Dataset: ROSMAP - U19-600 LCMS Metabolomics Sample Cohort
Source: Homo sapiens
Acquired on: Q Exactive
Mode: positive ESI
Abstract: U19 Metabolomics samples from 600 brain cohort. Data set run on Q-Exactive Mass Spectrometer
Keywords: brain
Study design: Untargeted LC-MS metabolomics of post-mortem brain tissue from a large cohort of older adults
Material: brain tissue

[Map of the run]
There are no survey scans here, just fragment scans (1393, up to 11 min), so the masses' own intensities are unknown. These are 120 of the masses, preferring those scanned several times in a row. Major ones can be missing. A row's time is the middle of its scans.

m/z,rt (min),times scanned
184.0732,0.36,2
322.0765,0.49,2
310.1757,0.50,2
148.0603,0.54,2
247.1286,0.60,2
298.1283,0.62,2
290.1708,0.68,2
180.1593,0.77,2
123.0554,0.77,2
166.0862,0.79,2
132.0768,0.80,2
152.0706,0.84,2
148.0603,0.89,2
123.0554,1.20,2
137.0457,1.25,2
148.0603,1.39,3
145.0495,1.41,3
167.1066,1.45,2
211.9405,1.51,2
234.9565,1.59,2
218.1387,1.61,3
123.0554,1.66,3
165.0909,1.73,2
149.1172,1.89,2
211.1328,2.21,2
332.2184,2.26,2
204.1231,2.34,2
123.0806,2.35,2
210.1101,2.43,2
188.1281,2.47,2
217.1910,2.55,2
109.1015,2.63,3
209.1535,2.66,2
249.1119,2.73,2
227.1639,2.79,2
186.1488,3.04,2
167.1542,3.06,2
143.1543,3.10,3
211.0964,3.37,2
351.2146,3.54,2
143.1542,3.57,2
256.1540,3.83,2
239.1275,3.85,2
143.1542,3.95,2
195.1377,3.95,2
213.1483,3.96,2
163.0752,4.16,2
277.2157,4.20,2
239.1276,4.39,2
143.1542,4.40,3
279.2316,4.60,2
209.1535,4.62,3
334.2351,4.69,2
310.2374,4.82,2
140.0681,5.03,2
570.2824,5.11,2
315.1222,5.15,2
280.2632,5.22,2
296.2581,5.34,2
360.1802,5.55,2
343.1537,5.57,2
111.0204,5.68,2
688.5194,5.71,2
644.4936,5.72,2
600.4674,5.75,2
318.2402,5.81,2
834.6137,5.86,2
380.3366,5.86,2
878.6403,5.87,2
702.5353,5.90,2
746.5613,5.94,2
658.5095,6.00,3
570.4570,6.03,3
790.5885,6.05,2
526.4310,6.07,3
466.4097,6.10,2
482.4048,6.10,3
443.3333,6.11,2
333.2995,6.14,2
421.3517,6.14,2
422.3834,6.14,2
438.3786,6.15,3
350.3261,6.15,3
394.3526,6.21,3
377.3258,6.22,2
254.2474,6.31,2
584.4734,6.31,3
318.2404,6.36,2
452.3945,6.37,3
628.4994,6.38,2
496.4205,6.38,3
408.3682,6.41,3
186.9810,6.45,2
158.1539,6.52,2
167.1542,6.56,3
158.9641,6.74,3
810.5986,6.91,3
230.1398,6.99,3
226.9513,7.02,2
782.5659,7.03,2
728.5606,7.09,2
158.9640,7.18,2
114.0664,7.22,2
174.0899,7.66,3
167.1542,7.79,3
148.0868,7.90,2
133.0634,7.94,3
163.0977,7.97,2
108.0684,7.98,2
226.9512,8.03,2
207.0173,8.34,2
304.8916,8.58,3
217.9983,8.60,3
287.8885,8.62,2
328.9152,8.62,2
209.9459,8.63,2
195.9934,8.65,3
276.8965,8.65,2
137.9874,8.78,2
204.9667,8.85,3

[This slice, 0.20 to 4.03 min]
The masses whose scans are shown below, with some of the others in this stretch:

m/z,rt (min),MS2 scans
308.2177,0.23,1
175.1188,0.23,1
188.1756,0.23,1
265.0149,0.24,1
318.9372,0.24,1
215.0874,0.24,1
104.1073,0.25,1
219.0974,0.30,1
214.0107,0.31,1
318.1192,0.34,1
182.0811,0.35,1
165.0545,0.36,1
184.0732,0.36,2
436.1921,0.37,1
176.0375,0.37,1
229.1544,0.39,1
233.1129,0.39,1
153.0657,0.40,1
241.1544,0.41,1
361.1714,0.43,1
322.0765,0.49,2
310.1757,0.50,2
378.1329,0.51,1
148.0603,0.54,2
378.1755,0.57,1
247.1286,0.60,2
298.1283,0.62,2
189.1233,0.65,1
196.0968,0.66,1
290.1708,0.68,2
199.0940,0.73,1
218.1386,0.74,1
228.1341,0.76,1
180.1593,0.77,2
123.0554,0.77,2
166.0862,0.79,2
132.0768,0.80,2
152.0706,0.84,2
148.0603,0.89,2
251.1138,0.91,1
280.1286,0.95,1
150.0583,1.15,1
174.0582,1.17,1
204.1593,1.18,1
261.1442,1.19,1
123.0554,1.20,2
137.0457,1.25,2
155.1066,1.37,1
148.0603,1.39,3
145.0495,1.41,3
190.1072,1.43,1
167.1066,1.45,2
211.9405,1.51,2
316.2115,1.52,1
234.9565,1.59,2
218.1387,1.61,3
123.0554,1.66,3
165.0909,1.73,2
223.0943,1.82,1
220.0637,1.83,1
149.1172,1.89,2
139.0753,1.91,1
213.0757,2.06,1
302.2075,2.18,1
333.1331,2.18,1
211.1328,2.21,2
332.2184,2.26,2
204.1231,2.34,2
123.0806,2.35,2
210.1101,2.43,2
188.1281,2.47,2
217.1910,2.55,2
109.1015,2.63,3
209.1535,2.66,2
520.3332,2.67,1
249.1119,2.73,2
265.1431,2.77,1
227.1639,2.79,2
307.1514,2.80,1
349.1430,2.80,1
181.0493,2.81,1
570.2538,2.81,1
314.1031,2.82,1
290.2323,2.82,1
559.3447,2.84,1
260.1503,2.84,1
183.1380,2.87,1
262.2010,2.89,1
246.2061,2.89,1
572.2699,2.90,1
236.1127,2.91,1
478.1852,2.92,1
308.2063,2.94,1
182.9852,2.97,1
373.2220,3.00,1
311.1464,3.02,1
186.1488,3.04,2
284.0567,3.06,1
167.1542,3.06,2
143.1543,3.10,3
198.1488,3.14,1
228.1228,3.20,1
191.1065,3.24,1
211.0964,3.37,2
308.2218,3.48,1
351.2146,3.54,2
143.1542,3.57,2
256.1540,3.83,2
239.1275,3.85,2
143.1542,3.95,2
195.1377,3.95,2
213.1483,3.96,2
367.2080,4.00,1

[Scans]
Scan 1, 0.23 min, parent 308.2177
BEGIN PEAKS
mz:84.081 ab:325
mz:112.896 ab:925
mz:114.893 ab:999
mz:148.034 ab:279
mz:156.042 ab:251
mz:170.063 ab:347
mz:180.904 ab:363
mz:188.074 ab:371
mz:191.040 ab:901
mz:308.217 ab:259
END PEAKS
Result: Ion formula probably C13H30N3O5+. Much of the strong signal is not assigned to this ion.

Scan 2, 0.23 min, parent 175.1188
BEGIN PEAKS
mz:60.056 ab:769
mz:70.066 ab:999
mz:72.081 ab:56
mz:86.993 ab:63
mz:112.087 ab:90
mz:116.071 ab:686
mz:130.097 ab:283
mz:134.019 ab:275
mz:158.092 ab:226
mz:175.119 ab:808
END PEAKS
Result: Tentatively Arginine, NC(N)=NCCCC(N)C(=O)O (C6H14N4O2, [M+H]+). Likely class: Carboxylic acids and derivatives.
Peaks: 70.066 C4H8N+; 72.081 C4H10N+; 112.087 C5H10N3+ loss of CH5NO2; 116.071 C5H10NO2+ loss of CH5N3; 130.097 C5H12N3O+ loss of CH3NO; 158.092 C6H12N3O2+ loss of NH3; 175.119 precursor
Candidates for C6H14N4O2 [M+H]+, with the chance of each: Arginine, NC(N)=NCCCC(N)C(=O)O 68%; something else 32%

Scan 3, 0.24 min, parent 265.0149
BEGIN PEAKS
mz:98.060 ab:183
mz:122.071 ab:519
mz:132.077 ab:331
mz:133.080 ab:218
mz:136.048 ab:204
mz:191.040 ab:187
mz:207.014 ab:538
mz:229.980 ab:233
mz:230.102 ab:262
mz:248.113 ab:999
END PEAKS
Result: No confident formula. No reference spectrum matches.

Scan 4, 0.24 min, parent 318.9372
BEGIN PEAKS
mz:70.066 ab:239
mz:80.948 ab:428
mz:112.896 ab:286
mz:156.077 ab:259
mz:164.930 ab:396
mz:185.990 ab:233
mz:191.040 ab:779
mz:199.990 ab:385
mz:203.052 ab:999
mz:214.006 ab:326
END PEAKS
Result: No confident formula. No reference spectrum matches.

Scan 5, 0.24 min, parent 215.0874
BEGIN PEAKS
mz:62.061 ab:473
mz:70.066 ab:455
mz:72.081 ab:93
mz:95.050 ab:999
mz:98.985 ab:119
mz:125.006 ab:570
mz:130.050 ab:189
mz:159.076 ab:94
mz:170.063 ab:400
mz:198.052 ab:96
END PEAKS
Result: No confident formula. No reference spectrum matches.

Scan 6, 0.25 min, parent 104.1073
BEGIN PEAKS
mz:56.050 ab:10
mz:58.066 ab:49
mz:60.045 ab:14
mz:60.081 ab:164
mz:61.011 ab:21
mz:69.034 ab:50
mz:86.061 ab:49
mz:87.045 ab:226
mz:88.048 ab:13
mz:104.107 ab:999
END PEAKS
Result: Composition C5H14NO+; not identified further.

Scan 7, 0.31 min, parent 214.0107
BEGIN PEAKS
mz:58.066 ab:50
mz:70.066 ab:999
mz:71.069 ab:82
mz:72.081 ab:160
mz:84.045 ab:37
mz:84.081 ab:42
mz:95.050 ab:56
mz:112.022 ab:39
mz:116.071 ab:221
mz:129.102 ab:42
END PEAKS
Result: No confident formula. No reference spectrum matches.

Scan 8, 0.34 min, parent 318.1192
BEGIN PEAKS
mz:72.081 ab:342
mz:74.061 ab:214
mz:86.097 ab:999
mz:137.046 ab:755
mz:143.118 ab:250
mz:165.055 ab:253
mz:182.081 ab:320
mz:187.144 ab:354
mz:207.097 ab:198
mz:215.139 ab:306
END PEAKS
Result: Small ions: 143.118 C7H15N2O+, 137.046 C5H5N4O+, 86.097 C5H12N+, 74.061 C3H8NO+. No confident formula. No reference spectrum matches.

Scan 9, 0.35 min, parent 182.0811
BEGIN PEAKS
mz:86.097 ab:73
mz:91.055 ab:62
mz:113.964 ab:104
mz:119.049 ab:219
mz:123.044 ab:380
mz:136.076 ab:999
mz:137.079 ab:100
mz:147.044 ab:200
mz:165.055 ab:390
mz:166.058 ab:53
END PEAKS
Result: Putatively Tyrosine (C9H11NO3, [M+H]+): NC(Cc1ccc(O)cc1)C(=O)O.
Peaks: 91.055 C7H7+ loss of C2H5NO3; 119.049 C8H7O+ loss of CH5NO2; 123.044 C7H7O2+ loss of C2H5NO; 136.076 C8H10NO+ loss of CH2O2; 147.044 C9H7O2+ loss of H2O + NH3; 165.055 C9H9O3+ loss of NH3

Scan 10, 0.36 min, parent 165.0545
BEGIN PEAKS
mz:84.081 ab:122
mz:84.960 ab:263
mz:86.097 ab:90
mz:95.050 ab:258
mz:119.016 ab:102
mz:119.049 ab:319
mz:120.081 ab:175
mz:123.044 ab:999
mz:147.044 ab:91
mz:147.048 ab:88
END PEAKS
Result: Elutes with scan 9, and together they fit one molecule, C9H11NO3, as [M+H]+ there and [M+H-NH3]+ here. From this scan alone: Precursor loses C2H2O to 123.044, CH2O2 to 119.049. Small ions: 123.044 C7H7O2+, 95.050 C6H7O+, 86.097 C5H12N+. No confident formula. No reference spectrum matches.

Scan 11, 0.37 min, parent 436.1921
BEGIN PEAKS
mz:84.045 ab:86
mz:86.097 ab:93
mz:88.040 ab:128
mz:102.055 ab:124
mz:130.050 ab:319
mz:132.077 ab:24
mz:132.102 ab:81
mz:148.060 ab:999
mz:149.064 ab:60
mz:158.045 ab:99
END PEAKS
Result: Small ions: 132.102 C6H14NO2+, 130.050 C5H8NO3+, 102.055 C4H8NO2+, 88.040 C3H6NO2+, 86.097 C5H12N+, 84.045 C4H6NO+. No confident formula. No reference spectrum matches.

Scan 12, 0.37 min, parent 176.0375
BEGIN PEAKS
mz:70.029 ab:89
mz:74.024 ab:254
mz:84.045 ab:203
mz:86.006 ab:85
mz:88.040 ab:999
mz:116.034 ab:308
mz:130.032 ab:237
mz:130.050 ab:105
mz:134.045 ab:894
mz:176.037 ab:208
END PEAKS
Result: Ion formula probably C6H10NO3S+. Likely class: Carboxylic acids and derivatives.
Peaks: 70.029 C3H4NO+; 74.024 C2H4NO2+; 84.045 C4H6NO+ loss of C2H4O2S; 86.006 C3H4NS+ loss of C3H6O3; 88.040 C3H6NO2+ loss of C3H4OS; 116.034 C4H6NO3+ loss of C2H4S; 130.032 C5H8NOS+ loss of CH2O2; 130.050 C5H8NO3+ loss of CH2S; 176.037 precursor

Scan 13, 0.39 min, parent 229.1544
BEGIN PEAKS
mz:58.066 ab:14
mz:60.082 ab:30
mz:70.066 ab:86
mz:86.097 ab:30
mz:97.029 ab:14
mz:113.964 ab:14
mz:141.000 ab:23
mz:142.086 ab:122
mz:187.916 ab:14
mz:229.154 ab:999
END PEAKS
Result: Tentatively Tmap, CC(C(=O)N1CCCC1C(=O)[O-])[N+](C)(C)C (C11H21N2O3, [M]+). Likely class: Carboxylic acids and derivatives.
Peaks: 58.066 C3H8N+; 60.082 C3H10N+; 70.066 C4H8N+; 86.097 C5H12N+; 97.029 C5H5O2+; 142.086 C7H12NO2+ loss of C4H9NO; 229.154 precursor
Candidates for C11H20N2O3 [M]+, with the chance of each: Tmap, CC(C(=O)N1CCCC1C(=O)[O-])[N+](C)(C)C 66%; something else 34%

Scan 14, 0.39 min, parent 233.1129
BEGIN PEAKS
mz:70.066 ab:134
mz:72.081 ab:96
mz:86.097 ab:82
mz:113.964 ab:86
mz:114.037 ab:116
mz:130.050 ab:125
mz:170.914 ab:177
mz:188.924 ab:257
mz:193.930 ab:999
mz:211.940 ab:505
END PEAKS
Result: C9H17N2O5+; most likely C9H16N2O5 as [M+H]+. No structure assigned. Much of the strong signal is not assigned to this ion.

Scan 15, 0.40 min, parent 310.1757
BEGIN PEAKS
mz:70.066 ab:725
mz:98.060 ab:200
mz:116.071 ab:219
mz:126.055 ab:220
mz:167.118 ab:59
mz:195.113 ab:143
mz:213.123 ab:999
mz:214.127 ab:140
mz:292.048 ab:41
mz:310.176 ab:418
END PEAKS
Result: [M+H]+ of C15H23N3O4; probably Pro-Pro-Pro, O=C(O)C1CCCN1C(=O)C1CCCN1C(=O)C1CCCN1 or a near isomer. Likely class: Polypeptides.
Peaks: 70.066 C4H8N+; 98.060 C5H8NO+; 116.071 C5H10NO2+; 126.055 C6H8NO2+; 167.118 C9H15N2O+; 195.113 C10H15N2O2+; 213.123 C10H17N2O3+ loss of C5H7NO; 310.176 precursor

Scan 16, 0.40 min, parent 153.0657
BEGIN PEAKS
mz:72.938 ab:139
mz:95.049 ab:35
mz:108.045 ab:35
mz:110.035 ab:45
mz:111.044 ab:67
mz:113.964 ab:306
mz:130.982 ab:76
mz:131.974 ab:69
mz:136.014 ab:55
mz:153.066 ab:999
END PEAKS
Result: C7H9N2O2+; most likely C7H8N2O2 as [M+H]+. No structure assigned.

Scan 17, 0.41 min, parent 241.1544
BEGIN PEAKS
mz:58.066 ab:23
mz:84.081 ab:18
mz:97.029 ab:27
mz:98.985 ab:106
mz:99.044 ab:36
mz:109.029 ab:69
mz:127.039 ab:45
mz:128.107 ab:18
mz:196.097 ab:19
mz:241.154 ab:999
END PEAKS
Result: Ion formula probably C12H21N2O3+. A better scan would help confirm this.
Peaks: 58.066 C3H8N+; 84.081 C5H10N+; 97.029 C5H5O2+; 99.044 C5H7O2+; 109.029 C6H5O2+; 127.039 C6H7O3+; 128.107 C7H14NO+; 196.097 C10H14NO3+ loss of C2H7N; 241.154 precursor

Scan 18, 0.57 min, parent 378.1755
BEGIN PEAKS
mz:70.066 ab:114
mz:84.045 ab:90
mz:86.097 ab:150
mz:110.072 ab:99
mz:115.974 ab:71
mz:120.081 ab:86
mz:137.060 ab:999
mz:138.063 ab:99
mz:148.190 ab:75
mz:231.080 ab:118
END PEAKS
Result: Ion formula probably C16H28NO9+.
Peaks: 137.060 C8H9O2+

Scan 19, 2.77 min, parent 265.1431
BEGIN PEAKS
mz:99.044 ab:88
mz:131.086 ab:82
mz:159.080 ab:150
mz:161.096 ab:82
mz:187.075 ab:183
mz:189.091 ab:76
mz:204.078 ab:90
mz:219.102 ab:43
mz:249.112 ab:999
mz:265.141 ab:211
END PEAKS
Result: Composition C15H21O4+; not identified further. A better scan would help confirm this.
Peaks: 99.044 C5H7O2+; 131.086 C10H11+; 159.080 C11H11O+; 161.096 C11H13O+; 187.075 C12H11O2+; 189.091 C12H13O2+ loss of C3H8O2; 219.102 C13H15O3+ loss of C2H6O; 249.112 C14H17O4+ loss of CH4; 265.141 precursor

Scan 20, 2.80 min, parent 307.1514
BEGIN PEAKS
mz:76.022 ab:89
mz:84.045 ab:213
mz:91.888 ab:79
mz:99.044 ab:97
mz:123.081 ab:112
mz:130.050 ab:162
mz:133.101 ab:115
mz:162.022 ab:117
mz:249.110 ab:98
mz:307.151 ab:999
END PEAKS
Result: Small ions: 133.101 C10H13+, 130.050 C5H8NO3+, 123.081 C8H11O+, 99.044 C5H7O2+, 84.045 C4H6NO+. No confident formula. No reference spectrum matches.

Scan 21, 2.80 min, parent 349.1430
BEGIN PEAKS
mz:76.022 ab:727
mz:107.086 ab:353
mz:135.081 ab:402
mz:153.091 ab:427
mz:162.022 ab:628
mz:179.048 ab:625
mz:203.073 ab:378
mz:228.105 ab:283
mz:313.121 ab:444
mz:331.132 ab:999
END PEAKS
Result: C14H25N2O6S+; most likely C14H24N2O6S as [M+H]+. No structure assigned. Likely class: Carboxylic acids and derivatives.
Peaks: 76.022 C2H6NS+; 107.086 C8H11+; 135.081 C9H11O+; 153.091 C9H13O2+; 162.022 C5H8NO3S+; 179.048 C5H11N2O3S+; 203.073 C9H15O3S+; 228.105 C11H18NO2S+; 313.121 C14H21N2O4S+ loss of 2 H2O; 331.132 C14H23N2O5S+ loss of H2O
Candidates for C14H24N2O6S [M+H]+, with the chance of each: CCCCCC(=O)C(CC(=O)O)SCC(N)C(=O)NCC(=O)O (in silico) 10%; something else 90%

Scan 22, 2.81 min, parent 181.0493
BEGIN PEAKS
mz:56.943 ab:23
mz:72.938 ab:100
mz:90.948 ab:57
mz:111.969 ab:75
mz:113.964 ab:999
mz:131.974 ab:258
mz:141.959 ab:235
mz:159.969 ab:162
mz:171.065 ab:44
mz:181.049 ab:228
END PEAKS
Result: Composition C9H9O4+; not identified further. Much of the strong signal is not assigned to this ion.

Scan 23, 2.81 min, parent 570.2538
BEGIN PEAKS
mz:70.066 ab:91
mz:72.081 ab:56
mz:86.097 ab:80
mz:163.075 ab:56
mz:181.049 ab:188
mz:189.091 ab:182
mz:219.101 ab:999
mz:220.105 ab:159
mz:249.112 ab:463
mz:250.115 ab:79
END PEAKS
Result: [M+NH4]+ of C27H36O12; a weak lead is 5'-Methoxyisolariciresinol 3alpha-O-beta-glucopyranoside, COc1cc2c(cc1O)C(c1cc(OC)c(O)c(OC)c1)C(COC1OC(CO)C(O)C(O)C1O)C(CO)C2 or something close to it.
Peaks: 163.075 C10H11O2+; 181.049 C9H9O4+; 189.091 C12H13O2+; 219.101 C13H15O3+; 249.112 C14H17O4+

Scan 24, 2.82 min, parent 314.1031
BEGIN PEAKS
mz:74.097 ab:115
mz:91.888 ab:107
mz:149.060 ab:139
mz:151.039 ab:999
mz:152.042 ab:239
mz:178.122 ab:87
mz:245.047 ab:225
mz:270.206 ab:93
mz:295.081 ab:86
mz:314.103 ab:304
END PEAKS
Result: C12H21NNaO5S+; most likely C12H21NO5S as [M+Na]+. No structure assigned. Likely class: Carboxylic acids and derivatives. A better scan would help confirm this.
Peaks: 74.097 C4H12N+; 149.060 C9H9O2+; 151.039 C8H7O3+; 314.103 precursor

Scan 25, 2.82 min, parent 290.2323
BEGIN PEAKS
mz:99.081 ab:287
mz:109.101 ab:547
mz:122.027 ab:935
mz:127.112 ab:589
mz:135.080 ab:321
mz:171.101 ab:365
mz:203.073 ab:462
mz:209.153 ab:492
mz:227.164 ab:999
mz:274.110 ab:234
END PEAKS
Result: C15H32NO4+; most likely C15H28O4 as [M+NH4]+. No structure assigned.
Peaks: 99.081 C6H11O+; 109.101 C8H13+; 127.112 C8H15O+; 135.080 C9H11O+; 209.153 C13H21O2+; 227.164 C13H23O3+

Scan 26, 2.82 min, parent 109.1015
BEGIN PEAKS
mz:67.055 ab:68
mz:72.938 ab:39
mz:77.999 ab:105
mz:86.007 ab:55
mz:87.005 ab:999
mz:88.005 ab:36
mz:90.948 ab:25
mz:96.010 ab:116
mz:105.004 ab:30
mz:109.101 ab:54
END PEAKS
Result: Composition C8H13+; not identified further. A better scan would help confirm this. Much of the strong signal is not assigned to this ion.

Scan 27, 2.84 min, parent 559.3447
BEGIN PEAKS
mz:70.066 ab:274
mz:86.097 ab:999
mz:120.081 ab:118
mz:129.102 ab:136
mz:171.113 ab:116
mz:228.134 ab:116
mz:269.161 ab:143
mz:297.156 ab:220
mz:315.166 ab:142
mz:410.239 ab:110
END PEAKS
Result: C25H47N6O8+; most likely C25H46N6O8 as [M+H]+. No structure assigned.
Peaks: 70.066 C4H8N+; 86.097 C5H12N+; 120.081 C8H10N+; 129.102 C6H13N2O+; 171.113 C8H15N2O2+; 228.134 C10H18N3O3+

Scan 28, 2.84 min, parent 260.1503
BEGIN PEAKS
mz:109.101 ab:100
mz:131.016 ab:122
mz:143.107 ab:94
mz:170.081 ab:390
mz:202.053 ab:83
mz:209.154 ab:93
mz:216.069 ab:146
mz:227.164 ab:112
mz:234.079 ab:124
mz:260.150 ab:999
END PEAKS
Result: Small ions: 170.081 C8H12NO3+, 143.107 C8H15O2+, 109.101 C8H13+. No confident formula. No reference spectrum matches.

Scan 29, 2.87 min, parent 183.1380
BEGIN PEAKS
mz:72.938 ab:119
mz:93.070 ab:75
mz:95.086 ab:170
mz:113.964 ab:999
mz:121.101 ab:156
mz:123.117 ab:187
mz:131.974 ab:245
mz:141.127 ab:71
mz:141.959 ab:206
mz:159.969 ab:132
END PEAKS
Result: C11H19O2+; most likely C11H18O2 as [M+H]+. No structure assigned. Much of the strong signal is not assigned to this ion.

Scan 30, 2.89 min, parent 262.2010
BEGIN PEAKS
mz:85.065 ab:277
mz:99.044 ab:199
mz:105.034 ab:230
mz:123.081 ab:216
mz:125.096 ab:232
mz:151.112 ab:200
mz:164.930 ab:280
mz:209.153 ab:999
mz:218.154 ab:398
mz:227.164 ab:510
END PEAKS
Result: C13H28NO4+; most likely C13H24O4 as [M+NH4]+. No structure assigned.
Peaks: 85.065 C5H9O+; 99.044 C5H7O2+; 105.034 C7H5O+; 123.081 C8H11O+; 125.096 C8H13O+; 151.112 C10H15O+; 209.153 C13H21O2+ loss of 2 H2O + NH3; 227.164 C13H23O3+ loss of H2O + NH3

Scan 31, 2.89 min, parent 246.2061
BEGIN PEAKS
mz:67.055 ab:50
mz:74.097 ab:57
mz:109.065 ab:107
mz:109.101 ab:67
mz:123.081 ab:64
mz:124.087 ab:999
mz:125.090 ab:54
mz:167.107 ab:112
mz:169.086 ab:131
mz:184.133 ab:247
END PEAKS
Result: Ion formula probably C13H28NO3+. A better scan would help confirm this.

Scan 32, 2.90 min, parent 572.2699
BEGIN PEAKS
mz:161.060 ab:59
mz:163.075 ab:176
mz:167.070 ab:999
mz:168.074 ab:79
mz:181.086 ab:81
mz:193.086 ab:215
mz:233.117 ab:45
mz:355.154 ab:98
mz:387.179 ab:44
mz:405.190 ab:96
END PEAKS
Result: [M+NH4]+ of C27H38O12; a weak lead is Ssioriside, COc1cc(CC(CO)C(COC2OCC(O)C(O)C2O)Cc2cc(OC)c(O)c(OC)c2)cc(OC)c1O or something close to it. Likely class: Lignan glycosides.
Peaks: 161.060 C10H9O2+; 163.075 C10H11O2+; 167.070 C9H11O3+; 181.086 C10H13O3+; 193.086 C11H13O3+; 233.117 C14H17O3+; 405.190 C22H29O7+

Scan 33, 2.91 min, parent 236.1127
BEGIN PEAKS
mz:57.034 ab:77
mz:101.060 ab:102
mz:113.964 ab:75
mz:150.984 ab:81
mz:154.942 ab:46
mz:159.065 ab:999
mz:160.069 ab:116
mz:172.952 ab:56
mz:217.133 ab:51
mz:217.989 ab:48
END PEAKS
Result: [M+NH4]+ of C9H14O6; a weak lead is triacetin, CC(=O)OCC(COC(C)=O)OC(C)=O or something close to it.
Peaks: 57.034 C3H5O+; 101.060 C5H9O2+; 159.065 C7H11O4+ loss of C2H7NO2
Candidates for C9H14O6 [M+NH4]+, with the chance of each: triacetin, CC(=O)OCC(COC(C)=O)OC(C)=O 33%; something else 67%

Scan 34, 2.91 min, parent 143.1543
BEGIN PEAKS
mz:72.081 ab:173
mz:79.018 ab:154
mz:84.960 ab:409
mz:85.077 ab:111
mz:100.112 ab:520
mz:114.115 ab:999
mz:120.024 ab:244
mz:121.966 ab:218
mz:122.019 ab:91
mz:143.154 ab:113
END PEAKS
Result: C8H19N2+; most likely C8H18N2 as [M+H]+. No structure assigned.
Peaks: 72.081 C4H10N+ loss of C4H9N; 85.077 C4H9N2+ loss of C4H10; 100.112 C6H14N+ loss of C2H5N; 143.154 precursor

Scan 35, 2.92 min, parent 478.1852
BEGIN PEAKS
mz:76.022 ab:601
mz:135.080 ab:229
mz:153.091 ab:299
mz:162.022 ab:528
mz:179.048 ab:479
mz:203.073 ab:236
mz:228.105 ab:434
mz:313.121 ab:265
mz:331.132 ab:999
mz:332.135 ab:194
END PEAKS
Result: C19H32N3O9S+; most likely C19H31N3O9S as [M+H]+. No structure assigned. Likely class: Carboxylic acids and derivatives.
Peaks: 76.022 C2H6NS+; 135.080 C9H11O+; 153.091 C9H13O2+; 162.022 C5H8NO3S+; 179.048 C5H11N2O3S+; 228.105 C11H18NO2S+; 313.121 C14H21N2O4S+
Candidates for C19H31N3O9S [M+H]+, with the chance of each: CCCCCC(=O)C(CC(=O)O)SCC(NC(=O)CCC(N)C(=O)O)C(=O)NCC(=O)O (in silico) 5%; NC(CCC(=O)NC(CSC1CC(=O)OC1CCCCCO)C(=O)NCC(=O)O)C(=O)O (in silico) 4%; CCCCCC(=O)CC(SCC(NC(=O)CCC(N)C(=O)O)C(=O)NCC(=O)O)C(=O)O (in silico) 3%; something else 88%

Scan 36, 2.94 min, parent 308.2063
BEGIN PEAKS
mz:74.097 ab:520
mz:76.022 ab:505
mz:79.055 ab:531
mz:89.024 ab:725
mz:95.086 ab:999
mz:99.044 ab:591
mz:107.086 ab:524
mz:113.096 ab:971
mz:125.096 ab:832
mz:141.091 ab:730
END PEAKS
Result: Ion formula probably C14H30NO6+. A better scan would help confirm this.
Peaks: 79.055 C6H7+; 89.024 C3H5O3+; 95.086 C7H11+; 99.044 C5H7O2+; 107.086 C8H11+; 113.096 C7H13O+; 125.096 C8H13O+; 141.091 C8H13O2+

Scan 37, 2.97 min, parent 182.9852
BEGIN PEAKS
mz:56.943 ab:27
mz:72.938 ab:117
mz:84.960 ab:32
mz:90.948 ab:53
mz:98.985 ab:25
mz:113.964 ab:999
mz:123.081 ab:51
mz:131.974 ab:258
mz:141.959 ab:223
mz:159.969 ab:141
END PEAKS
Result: Likely inorganic or metal-containing ion.

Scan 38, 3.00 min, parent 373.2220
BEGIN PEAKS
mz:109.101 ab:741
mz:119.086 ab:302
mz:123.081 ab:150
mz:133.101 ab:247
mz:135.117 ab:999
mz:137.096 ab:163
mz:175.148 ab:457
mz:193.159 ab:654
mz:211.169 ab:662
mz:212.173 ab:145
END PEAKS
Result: C19H33O7+; most likely C19H32O7 as [M+H]+. No structure assigned. Likely class: Fatty Acyls.
Peaks: 109.101 C8H13+; 119.086 C9H11+; 123.081 C8H11O+; 133.101 C10H13+; 135.117 C10H15+; 137.096 C9H13O+; 175.148 C13H19+; 193.159 C13H21O+; 211.169 C13H23O2+
Candidates for C19H32O7 [M+H]+, with the chance of each: CC1=CC(=O)CC(C)(C)C1CCC(C)OC1OC(CO)C(O)C(O)C1O 12%; something else 88%

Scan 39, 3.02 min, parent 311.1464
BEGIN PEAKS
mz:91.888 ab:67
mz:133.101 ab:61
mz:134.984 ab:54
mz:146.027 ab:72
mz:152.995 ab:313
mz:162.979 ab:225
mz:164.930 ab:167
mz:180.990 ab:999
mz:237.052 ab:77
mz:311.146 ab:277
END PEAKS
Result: Ion formula probably C14H24NaO6+. This ion alone may not settle the call. Much of the strong signal is not assigned to this ion.

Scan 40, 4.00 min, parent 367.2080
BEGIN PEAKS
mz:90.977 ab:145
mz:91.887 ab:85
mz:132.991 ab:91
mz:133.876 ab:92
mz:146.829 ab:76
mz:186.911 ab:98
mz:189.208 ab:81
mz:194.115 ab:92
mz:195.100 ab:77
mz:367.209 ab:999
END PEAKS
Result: Ion formula probably C18H32NaO6+. This ion alone may not settle the call.

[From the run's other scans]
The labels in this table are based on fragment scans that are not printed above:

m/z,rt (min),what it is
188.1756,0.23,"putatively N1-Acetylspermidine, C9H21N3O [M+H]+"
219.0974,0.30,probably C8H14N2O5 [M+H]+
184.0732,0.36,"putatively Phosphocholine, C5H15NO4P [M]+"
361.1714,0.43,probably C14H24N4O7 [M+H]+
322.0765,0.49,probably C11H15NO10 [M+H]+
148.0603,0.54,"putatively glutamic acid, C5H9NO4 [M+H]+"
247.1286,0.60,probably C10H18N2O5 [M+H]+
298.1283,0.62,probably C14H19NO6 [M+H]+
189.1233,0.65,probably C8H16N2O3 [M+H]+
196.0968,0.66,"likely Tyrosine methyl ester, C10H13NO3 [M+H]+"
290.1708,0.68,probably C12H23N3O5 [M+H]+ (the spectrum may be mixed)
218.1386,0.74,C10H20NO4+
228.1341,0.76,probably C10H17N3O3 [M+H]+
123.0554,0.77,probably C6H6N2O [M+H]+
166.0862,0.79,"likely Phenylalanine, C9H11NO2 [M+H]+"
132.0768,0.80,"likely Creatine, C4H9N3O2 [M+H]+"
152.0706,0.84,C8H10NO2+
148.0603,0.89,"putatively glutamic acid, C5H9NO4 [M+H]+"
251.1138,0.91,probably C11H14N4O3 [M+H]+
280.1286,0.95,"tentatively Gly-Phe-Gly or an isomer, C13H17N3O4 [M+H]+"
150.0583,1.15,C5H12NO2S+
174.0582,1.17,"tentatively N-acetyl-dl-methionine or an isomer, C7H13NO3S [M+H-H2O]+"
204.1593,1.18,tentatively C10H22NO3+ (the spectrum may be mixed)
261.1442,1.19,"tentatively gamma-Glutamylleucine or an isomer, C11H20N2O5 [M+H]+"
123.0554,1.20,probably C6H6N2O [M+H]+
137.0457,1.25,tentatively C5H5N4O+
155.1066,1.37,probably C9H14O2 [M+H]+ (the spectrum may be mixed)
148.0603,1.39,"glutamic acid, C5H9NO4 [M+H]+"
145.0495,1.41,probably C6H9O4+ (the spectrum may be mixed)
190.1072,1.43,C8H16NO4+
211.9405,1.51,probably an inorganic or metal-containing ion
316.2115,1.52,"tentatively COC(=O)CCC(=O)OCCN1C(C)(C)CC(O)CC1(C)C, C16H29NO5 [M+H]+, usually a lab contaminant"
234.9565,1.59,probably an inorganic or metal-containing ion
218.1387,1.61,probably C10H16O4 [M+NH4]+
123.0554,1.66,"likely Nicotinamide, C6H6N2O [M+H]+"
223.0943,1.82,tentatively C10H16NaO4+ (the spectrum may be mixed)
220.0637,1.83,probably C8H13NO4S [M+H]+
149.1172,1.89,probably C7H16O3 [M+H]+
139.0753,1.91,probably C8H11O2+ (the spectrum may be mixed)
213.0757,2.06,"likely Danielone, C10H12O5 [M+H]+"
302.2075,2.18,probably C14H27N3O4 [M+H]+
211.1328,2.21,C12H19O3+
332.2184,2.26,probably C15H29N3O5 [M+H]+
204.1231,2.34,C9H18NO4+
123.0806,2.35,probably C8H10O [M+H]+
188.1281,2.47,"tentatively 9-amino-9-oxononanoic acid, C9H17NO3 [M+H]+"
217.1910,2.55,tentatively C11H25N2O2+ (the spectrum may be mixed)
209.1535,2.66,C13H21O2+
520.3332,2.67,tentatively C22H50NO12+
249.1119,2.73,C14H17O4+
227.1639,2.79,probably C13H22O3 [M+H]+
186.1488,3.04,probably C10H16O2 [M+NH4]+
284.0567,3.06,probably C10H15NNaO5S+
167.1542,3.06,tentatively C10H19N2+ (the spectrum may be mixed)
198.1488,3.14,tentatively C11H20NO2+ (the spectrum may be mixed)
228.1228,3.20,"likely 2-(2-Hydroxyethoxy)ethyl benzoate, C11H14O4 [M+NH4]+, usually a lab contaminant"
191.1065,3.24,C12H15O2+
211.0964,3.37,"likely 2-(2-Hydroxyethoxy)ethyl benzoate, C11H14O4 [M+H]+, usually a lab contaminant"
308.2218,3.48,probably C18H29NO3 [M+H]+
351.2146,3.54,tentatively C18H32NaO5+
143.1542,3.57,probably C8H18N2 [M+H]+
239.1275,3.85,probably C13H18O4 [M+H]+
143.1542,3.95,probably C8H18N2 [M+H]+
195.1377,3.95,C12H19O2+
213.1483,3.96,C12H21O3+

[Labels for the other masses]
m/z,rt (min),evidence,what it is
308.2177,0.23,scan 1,tentatively C13H30N3O5+ (the spectrum may be mixed)
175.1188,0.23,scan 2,"tentatively Arginine, C6H14N4O2 [M+H]+"
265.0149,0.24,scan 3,unknown
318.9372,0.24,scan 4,unknown
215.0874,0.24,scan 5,unknown
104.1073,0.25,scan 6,probably C5H14NO+
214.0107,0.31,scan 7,unknown
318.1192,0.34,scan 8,unknown
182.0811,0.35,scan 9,"putatively Tyrosine, C9H11NO3 [M+H]+"
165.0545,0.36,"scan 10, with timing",probably [M+H-NH3]+ of the molecule that gives 182.0811 (putatively Tyrosine)
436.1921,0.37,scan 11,unknown
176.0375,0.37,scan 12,tentatively C6H10NO3S+
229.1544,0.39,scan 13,"tentatively Tmap, C11H21N2O3 [M]+"
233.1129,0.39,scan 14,probably C9H16N2O5 [M+H]+ (the spectrum may be mixed)
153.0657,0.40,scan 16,probably C7H8N2O2 [M+H]+
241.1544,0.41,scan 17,tentatively C12H21N2O3+
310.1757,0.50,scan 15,"likely Pro-Pro-Pro or an isomer, C15H23N3O4 [M+H]+"
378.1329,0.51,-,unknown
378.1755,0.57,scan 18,tentatively C16H28NO9+
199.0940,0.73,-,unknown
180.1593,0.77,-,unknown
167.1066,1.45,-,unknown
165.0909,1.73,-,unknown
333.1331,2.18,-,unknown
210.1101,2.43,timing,probably [M+Na]+ of the molecule that gives 188.1281 (tentatively 9-amino-9-oxononanoic acid)
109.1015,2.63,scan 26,probably C8H13+ (the spectrum may be mixed)
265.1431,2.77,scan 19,probably C15H21O4+
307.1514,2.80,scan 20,unknown
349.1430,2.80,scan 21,probably C14H24N2O6S [M+H]+
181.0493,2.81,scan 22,probably C9H9O4+ (the spectrum may be mixed)
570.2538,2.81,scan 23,"tentatively 5'-Methoxyisolariciresinol 3alpha-O-beta-glucopyranoside or an isomer, C27H36O12 [M+NH4]+"
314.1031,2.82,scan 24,probably C12H21NO5S [M+Na]+
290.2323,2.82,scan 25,probably C15H28O4 [M+NH4]+
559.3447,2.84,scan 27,probably C25H46N6O8 [M+H]+
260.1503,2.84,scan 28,unknown
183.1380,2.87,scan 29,probably C11H18O2 [M+H]+ (the spectrum may be mixed)
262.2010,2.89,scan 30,probably C13H24O4 [M+NH4]+
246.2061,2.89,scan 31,tentatively C13H28NO3+
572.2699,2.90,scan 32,"tentatively Ssioriside or an isomer, C27H38O12 [M+NH4]+"
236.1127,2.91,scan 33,"tentatively triacetin or an isomer, C9H14O6 [M+NH4]+"
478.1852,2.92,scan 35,probably C19H31N3O9S [M+H]+
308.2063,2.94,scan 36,tentatively C14H30NO6+
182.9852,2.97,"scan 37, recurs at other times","probably an inorganic or metal-containing ion (perhaps background, or a peak's tail)"
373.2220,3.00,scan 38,probably C19H32O7 [M+H]+
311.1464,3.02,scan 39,tentatively C14H24NaO6+ (the spectrum may be mixed)
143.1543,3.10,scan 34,probably C8H18N2 [M+H]+
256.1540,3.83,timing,probably [M+NH4]+ of the molecule that gives 239.1275 (C13H18O4)
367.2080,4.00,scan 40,tentatively C18H32NaO6+

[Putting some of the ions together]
- At 0.35 min, 2 masses probably come from one molecule, putatively Tyrosine (C9H11NO3): 182.0811 [M+H]+ and 165.0545 [M+H-NH3]+.
- At 2.47 min, 2 masses probably come from one molecule, tentatively 9-amino-9-oxononanoic acid (C9H17NO3): 188.1281 [M+H]+ and 210.1101 [M+Na]+.
- At 3.85 min, 2 masses probably come from one molecule, C13H18O4: 239.1275 [M+H]+ and 256.1540 [M+NH4]+.